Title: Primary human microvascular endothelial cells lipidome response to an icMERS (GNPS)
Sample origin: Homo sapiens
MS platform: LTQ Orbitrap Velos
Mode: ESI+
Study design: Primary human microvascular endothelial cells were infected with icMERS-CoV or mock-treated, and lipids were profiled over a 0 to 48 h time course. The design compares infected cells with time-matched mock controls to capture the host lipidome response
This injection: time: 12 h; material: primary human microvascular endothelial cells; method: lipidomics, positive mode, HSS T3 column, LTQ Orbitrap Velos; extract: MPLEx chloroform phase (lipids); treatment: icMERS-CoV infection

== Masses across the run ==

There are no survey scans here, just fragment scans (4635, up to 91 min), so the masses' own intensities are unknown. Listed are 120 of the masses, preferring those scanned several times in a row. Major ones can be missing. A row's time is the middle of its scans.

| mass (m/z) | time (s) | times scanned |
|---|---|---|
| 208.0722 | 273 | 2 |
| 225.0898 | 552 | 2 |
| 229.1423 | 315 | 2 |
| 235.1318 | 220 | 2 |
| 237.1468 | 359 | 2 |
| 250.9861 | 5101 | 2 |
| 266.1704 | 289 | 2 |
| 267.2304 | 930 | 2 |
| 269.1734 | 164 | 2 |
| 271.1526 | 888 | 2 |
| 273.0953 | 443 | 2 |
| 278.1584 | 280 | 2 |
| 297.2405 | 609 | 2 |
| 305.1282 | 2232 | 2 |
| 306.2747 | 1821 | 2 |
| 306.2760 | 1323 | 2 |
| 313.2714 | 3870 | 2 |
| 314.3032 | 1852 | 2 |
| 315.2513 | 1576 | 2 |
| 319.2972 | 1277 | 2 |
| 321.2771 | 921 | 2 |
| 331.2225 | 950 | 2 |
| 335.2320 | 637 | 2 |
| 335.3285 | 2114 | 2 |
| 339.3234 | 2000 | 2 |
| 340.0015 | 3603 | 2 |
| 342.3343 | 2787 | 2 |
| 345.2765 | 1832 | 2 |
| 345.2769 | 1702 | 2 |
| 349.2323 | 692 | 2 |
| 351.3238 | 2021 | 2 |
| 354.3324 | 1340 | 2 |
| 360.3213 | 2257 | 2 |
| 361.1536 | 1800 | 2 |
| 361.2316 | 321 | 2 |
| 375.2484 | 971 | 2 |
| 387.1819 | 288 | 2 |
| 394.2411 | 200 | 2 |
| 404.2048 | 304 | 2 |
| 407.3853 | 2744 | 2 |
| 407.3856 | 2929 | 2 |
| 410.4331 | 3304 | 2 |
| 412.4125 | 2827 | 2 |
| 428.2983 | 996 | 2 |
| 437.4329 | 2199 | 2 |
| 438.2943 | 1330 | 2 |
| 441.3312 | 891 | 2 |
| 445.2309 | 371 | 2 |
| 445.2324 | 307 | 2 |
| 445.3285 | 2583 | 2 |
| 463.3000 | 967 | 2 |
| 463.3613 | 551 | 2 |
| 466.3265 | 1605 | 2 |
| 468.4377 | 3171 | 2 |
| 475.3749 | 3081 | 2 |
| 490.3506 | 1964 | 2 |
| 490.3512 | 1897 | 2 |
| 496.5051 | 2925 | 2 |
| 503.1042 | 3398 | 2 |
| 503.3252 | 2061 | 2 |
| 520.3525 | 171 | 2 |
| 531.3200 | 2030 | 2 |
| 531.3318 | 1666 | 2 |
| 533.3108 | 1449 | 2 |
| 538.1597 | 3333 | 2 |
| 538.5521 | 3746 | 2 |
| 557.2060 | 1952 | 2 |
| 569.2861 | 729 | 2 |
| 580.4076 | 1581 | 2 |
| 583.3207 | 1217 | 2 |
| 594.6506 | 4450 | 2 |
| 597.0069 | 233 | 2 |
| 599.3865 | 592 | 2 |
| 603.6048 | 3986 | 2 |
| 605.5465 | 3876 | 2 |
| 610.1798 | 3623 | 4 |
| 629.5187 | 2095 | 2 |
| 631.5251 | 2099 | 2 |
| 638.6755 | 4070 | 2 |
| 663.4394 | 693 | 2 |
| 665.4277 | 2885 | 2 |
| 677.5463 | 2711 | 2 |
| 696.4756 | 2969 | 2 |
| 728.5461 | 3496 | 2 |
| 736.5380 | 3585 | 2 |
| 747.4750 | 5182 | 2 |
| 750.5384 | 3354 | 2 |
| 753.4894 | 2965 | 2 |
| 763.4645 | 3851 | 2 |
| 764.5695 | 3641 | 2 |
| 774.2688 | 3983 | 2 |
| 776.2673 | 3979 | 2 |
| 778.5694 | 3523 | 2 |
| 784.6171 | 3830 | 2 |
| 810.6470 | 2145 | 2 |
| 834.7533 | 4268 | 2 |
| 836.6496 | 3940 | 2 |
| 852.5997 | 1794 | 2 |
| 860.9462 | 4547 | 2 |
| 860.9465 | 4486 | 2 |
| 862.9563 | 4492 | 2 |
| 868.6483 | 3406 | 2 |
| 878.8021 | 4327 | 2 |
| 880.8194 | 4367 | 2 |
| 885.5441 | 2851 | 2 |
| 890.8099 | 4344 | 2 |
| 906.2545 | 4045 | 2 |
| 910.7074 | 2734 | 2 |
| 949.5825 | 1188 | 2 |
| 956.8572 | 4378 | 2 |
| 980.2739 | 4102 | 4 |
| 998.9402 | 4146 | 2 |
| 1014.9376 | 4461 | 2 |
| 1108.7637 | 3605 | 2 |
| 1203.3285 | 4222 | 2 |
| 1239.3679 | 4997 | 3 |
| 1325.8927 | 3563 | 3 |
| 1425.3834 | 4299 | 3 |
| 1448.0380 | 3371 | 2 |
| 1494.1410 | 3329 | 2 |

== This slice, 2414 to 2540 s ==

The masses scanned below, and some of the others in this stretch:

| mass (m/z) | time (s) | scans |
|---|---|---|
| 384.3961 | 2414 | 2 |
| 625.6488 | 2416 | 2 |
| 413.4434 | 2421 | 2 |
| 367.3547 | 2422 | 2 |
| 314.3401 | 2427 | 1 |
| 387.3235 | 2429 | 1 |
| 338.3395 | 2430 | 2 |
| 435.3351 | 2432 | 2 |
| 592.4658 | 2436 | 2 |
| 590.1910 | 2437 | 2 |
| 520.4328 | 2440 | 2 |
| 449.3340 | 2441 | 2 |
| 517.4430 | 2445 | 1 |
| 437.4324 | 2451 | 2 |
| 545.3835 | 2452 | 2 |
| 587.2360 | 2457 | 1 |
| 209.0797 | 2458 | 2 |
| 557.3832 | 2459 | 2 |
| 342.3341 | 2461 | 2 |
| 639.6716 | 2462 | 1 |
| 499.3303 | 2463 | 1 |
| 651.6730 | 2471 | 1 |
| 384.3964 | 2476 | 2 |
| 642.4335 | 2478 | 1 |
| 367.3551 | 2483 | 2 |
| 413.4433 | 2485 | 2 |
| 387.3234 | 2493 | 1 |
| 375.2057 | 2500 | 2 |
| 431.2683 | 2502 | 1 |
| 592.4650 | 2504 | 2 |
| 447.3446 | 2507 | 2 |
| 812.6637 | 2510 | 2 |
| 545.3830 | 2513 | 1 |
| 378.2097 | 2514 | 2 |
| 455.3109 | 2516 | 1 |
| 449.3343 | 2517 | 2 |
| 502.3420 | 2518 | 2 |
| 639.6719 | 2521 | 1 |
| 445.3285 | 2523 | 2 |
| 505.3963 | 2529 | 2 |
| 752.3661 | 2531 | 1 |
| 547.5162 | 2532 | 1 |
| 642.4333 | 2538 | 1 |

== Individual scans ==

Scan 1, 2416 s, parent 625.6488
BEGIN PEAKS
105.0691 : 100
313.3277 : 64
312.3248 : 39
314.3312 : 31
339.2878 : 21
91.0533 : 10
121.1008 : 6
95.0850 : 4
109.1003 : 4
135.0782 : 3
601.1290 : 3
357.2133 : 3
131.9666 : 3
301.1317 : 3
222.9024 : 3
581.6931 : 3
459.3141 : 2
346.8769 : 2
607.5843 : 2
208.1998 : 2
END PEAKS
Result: Possibly a dimer of the ion at 313.3277. Fragments with one fitting formula: 121.1008 C9H13+, 105.0691 C8H9+, 91.0533 C7H7+. No confident formula. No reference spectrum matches.

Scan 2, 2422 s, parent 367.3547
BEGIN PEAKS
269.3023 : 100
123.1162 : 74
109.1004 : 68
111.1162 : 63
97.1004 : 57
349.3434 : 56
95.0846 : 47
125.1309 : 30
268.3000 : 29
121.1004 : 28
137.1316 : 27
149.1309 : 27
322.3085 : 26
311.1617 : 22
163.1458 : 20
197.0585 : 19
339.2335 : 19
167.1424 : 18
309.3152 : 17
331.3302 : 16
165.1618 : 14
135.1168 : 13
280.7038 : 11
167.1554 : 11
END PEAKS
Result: Ion C24H47O2+, likely [M+H]+ of C24H46O2; structure open. Estimated probability 0.85.
Peak assignments: 95.0846 C7H11+ | 97.1004 C7H13+ | 109.1004 C8H13+ | 111.1162 C8H15+ | 121.1004 C9H13+ | 123.1162 C9H15+ | 125.1309 C9H17+ | 135.1168 C10H15+ | 137.1316 C10H17+ | 149.1309 C11H17+ | 167.1424 C11H19O+ | 349.3434 C24H45O+ (H2O lost)

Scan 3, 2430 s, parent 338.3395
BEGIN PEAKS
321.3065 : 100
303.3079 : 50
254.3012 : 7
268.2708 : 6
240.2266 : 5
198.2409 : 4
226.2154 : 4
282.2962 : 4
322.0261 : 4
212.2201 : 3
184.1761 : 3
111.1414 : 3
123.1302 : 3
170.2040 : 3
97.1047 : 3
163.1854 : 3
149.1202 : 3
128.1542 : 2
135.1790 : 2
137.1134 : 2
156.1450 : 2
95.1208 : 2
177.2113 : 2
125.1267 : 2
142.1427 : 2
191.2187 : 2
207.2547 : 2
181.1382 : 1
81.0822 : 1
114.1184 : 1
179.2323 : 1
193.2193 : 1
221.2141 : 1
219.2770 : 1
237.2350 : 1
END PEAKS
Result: Ion formula probably C22H44NO+. Some main peaks are unassigned, so the spectrum may be mixed.

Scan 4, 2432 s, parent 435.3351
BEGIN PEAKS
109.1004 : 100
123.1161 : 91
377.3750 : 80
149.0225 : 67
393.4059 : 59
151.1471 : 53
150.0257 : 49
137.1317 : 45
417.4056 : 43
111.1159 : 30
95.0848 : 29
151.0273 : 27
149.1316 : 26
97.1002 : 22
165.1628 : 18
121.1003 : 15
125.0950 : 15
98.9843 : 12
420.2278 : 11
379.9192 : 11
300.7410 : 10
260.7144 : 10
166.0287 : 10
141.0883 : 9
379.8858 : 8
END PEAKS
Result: Fragments with one fitting formula: 165.1628 C12H21+, 151.1471 C11H19+, 149.1316 C11H17+, 137.1317 C10H17+, 123.1161 C9H15+, 121.1003 C9H13+, 111.1159 C8H15+, 109.1004 C8H13+, 97.1002 C7H13+, 95.0848 C7H11+. No confident formula. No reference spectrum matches.

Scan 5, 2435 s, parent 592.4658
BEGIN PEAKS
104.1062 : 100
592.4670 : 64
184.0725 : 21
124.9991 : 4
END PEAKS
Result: Lipid LPC O-24:1 (C32H66NO6P, [M+H]+); chains and positions are not fixed. Estimated probability 0.94.
Peak assignments: 104.1062 C5H14NO+ | 184.0725 C5H15NO4P+ | 592.4670 C32H67NO6P+ (precursor)

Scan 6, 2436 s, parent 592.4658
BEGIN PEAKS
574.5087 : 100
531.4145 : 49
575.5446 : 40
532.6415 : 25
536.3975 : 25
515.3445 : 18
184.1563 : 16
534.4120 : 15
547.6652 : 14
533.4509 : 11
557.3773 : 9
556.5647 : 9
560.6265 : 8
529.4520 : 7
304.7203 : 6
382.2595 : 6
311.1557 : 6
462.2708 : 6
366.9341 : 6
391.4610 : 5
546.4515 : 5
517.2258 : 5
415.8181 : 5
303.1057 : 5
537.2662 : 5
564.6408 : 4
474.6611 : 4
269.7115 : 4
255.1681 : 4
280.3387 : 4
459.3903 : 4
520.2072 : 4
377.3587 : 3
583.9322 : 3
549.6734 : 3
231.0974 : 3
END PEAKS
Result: The ion is C32H67NO6P+. A better scan would help confirm this.

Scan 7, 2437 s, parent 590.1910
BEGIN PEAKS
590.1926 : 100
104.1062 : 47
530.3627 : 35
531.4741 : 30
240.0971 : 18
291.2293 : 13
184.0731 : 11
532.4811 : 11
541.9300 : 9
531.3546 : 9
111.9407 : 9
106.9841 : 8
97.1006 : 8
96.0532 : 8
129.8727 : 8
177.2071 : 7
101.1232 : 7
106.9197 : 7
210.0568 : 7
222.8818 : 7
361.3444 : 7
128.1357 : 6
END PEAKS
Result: Fragments with one fitting formula: 104.1062 C5H14NO+, 97.1006 C7H13+. Commonly read as 104.1062 (choline), though other structures fit. No confident formula. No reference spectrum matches.

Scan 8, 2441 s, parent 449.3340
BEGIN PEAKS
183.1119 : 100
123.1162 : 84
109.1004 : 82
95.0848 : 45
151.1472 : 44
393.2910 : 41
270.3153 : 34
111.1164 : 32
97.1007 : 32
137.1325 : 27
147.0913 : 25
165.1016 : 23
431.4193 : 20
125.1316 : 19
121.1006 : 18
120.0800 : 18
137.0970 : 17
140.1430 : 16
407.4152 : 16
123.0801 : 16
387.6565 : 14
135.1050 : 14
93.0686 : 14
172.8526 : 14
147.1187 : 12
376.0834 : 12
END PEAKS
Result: Formula candidates: C26H45N2O4+ 0.61. The first would be C26H44N2O4 as [M+H]+. Under C26H45N2O4+: fragment formulas: 270.3153 C18H40N+, 183.1119 C9H15N2O2+, 165.1016 C9H13N2O+, 151.1472 C11H19+, 147.0913 C9H11N2+, 140.1430 C9H18N+, 137.1325 C10H17+, 125.1316 C9H17+, 123.1162 C9H15+, 123.0801 C8H11O+, 121.1006 C9H13+, 120.0800 C8H10N+, 111.1164 C8H15+, 109.1004 C8H13+, 97.1007 C7H13+, 95.0848 C7H11+, 93.0686 C7H9+. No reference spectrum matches.

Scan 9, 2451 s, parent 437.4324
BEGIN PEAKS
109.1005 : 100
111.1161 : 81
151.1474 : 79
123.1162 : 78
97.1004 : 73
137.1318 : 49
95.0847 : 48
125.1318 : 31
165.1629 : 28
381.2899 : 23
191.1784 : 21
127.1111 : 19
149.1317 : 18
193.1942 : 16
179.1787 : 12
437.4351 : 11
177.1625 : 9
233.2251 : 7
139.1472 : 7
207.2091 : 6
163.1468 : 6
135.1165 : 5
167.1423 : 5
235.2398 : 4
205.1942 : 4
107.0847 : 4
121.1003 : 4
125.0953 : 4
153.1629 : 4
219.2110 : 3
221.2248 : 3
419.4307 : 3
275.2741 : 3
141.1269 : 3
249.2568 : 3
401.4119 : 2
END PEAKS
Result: Ion C29H57O2+, likely [M+H]+ of C29H56O2; structure open. Estimated probability 0.86.
Peak assignments: 95.0847 C7H11+ | 97.1004 C7H13+ | 107.0847 C8H11+ | 109.1005 C8H13+ | 111.1161 C8H15+ | 121.1003 C9H13+ | 123.1162 C9H15+ | 125.1318 C9H17+ | 127.1111 C8H15O+ | 135.1165 C10H15+ | 137.1318 C10H17+ | 139.1472 C10H19+ | 149.1317 C11H17+ | 151.1474 C11H19+ | 163.1468 C12H19+ | 165.1629 C12H21+ | 167.1423 C11H19O+ | 177.1625 C13H21+ | 179.1787 C13H23+ | 191.1784 C14H23+ | 193.1942 C14H25+ | 205.1942 C15H25+ | 207.2091 C15H27+ | 233.2251 C17H29+ | 235.2398 C17H31+ | 437.4351 C29H57O2+ (precursor)

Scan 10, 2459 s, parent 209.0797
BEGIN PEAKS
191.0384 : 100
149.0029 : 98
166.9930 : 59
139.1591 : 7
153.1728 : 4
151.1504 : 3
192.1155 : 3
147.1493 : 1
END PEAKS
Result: The ion is C11H13O4+. A better scan would help confirm this. Some main peaks are unassigned, so the spectrum may be mixed.

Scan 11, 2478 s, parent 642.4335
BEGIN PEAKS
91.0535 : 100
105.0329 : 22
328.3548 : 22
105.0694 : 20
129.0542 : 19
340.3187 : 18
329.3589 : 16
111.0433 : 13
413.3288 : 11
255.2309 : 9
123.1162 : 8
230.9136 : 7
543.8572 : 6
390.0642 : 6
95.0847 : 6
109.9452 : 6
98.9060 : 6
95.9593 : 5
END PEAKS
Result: The ion is C38H60NO7+. Estimated probability 0.97.
Peak assignments: 91.0535 C7H7+ | 95.0847 C7H11+ | 105.0329 C7H5O+ | 105.0694 C8H9+ | 111.0433 C6H7O2+ | 123.1162 C9H15+ | 129.0542 C6H9O3+ | 255.2309 C16H31O2+ | 328.3548 C21H46NO+ | 340.3187 C21H42NO2+

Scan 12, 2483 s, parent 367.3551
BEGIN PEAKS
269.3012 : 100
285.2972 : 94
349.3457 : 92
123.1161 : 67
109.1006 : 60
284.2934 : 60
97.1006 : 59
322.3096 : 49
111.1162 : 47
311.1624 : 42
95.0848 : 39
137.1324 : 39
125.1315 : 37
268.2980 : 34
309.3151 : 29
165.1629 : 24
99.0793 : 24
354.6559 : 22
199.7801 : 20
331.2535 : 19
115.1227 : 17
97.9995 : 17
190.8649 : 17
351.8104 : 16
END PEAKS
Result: Ion C24H47O2+, likely [M+H]+ of C24H46O2; structure open.

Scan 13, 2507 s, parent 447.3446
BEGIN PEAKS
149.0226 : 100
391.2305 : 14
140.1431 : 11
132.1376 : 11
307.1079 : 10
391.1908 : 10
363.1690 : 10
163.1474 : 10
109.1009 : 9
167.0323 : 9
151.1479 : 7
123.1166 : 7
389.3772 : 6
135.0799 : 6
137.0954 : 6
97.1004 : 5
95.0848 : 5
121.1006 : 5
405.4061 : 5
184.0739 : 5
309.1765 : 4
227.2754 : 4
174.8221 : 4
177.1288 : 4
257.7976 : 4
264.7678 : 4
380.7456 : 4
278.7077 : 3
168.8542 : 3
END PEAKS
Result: Ion C28H47O4+, likely [M+H]+ of C28H46O4; structure open. Estimated probability 0.80. Class: Benzene and substituted derivatives.
Candidates for C28H46O4 [M+H]+, with the chance of each: Didecyl phthalate, CCCCCCCCCCOC(=O)c1ccccc1C(=O)OCCCCCCCCCC: 0.14 | bis(2-propylheptyl) benzene-1,2-dicarboxylate, CCCCCC(CCC)COC(=O)c1ccccc1C(=O)OCC(CCC)CCCCC: 0.04 | none of these: 0.82
Peak assignments: 95.0848 C7H11+ | 97.1004 C7H13+ | 109.1009 C8H13+ | 121.1006 C9H13+ | 123.1166 C9H15+ | 135.0799 C9H11O+ | 137.0954 C9H13O+ | 149.0226 C8H5O3+ | 151.1479 C11H19+ | 163.1474 C12H19+ | 167.0323 C8H7O4+

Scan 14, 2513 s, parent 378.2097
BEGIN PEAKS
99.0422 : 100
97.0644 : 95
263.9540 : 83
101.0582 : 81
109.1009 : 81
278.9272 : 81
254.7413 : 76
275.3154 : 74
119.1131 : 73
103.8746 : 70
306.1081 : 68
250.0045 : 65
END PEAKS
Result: Ion formula probably C17H32NO8+. The call may need more than this one scan.

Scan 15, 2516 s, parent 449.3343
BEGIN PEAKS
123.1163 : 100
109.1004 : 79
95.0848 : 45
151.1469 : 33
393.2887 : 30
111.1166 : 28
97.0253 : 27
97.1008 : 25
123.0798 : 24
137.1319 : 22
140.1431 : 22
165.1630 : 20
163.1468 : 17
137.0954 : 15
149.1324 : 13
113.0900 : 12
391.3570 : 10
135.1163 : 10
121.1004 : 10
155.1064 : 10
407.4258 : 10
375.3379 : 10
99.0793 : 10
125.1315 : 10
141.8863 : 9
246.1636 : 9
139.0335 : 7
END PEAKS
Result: Formula candidates: C26H45N2O4+ 0.69. The first would be C26H44N2O4 as [M+H]+. Under C26H45N2O4+: peaks explained: 165.1630 C12H21+, 163.1468 C12H19+, 155.1064 C9H15O2+, 151.1469 C11H19+, 149.1324 C11H17+, 140.1431 C9H18N+, 137.1319 C10H17+, 137.0954 C9H13O+, 135.1163 C10H15+, 125.1315 C9H17+, 123.1163 C9H15+, 123.0798 C8H11O+, 121.1004 C9H13+, 111.1166 C8H15+, 109.1004 C8H13+, 99.0793 C6H11O+, 97.1008 C7H13+, 95.0848 C7H11+. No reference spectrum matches.

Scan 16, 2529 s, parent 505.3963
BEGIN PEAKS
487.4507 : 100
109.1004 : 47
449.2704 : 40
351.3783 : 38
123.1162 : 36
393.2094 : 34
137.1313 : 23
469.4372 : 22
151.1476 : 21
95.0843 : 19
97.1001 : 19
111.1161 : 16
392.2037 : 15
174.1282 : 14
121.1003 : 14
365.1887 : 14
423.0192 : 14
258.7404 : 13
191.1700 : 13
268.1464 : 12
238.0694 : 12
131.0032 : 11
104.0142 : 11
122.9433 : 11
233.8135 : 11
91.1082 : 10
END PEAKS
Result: Fragments with one fitting formula: 151.1476 C11H19+, 137.1313 C10H17+, 123.1162 C9H15+, 121.1003 C9H13+, 111.1161 C8H15+, 109.1004 C8H13+, 97.1001 C7H13+. No confident formula. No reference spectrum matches.

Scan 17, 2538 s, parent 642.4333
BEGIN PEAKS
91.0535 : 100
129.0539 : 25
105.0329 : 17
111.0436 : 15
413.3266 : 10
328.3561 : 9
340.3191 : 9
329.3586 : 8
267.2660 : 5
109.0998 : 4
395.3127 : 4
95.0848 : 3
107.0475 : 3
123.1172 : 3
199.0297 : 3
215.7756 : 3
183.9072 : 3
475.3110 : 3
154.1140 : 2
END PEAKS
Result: Ion C38H60NO7+, likely [M+NH4]+ of C38H56O7; structure open. Estimated probability 0.94.
Candidates for C38H56O7 [M+NH4]+, with the chance of each: CCCCCCCCCCCCCCCCCC(=O)OCC(O)C1OC(c2ccccc2)OC2COC(c3ccccc3)OC21: 0.12 | CC(C)CCCCCCCCCCCCCCC(=O)OCC(O)C1OC(c2ccccc2)OC2COC(c3ccccc3)OC21: 0.04 | none of these: 0.84
Peak assignments: 91.0535 C7H7+ | 105.0329 C7H5O+ | 109.0998 C8H13+ | 111.0436 C6H7O2+ | 129.0539 C6H9O3+ | 267.2660 C18H35O+ | 328.3561 C21H46NO+ | 340.3191 C21H42NO2+

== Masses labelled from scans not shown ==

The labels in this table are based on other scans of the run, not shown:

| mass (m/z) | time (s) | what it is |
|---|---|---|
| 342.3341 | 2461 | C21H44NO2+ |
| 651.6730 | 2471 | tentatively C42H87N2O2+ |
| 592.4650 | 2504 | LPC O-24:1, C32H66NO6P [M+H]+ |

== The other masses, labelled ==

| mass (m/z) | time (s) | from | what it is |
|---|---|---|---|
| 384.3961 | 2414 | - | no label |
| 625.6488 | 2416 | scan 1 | no label |
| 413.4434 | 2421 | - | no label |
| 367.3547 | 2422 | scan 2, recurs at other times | probably C24H46O2 [M+H]+ (perhaps background, or a peak's tail) |
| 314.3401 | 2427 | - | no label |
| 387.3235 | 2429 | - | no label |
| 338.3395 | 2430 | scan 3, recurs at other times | tentatively C22H44NO+ (the spectrum may be mixed) (perhaps background, or a peak's tail) |
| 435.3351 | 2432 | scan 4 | no label |
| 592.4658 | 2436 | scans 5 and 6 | LPC O-24:1, C32H66NO6P [M+H]+ |
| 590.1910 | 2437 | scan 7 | no label |
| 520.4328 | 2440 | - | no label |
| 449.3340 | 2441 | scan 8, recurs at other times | no label (perhaps background, or a peak's tail) |
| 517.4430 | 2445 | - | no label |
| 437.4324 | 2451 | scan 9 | probably C29H56O2 [M+H]+ |
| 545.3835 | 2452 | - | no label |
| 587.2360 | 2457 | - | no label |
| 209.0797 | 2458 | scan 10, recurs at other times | probably C11H13O4+ (the spectrum may be mixed) (perhaps background, or a peak's tail) |
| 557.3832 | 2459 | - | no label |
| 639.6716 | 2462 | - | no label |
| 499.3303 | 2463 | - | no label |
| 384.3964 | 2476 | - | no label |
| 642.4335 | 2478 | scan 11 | C38H60NO7+ |
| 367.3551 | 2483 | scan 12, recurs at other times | probably C24H46O2 [M+H]+ (perhaps background, or a peak's tail) |
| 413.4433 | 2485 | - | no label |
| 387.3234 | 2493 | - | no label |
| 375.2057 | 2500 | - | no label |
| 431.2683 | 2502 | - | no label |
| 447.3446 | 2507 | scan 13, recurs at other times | probably C28H46O4 [M+H]+ (perhaps background, or a peak's tail) |
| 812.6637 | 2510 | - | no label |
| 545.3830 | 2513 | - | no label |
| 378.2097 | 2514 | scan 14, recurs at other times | tentatively C17H32NO8+ (perhaps background, or a peak's tail) |
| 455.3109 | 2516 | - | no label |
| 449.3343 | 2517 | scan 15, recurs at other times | no label (perhaps background, or a peak's tail) |
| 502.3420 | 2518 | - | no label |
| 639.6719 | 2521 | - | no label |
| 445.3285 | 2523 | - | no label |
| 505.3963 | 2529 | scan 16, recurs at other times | no label (perhaps background, or a peak's tail) |
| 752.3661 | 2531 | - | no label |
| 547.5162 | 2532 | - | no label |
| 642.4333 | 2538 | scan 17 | probably C38H56O7 [M+NH4]+ |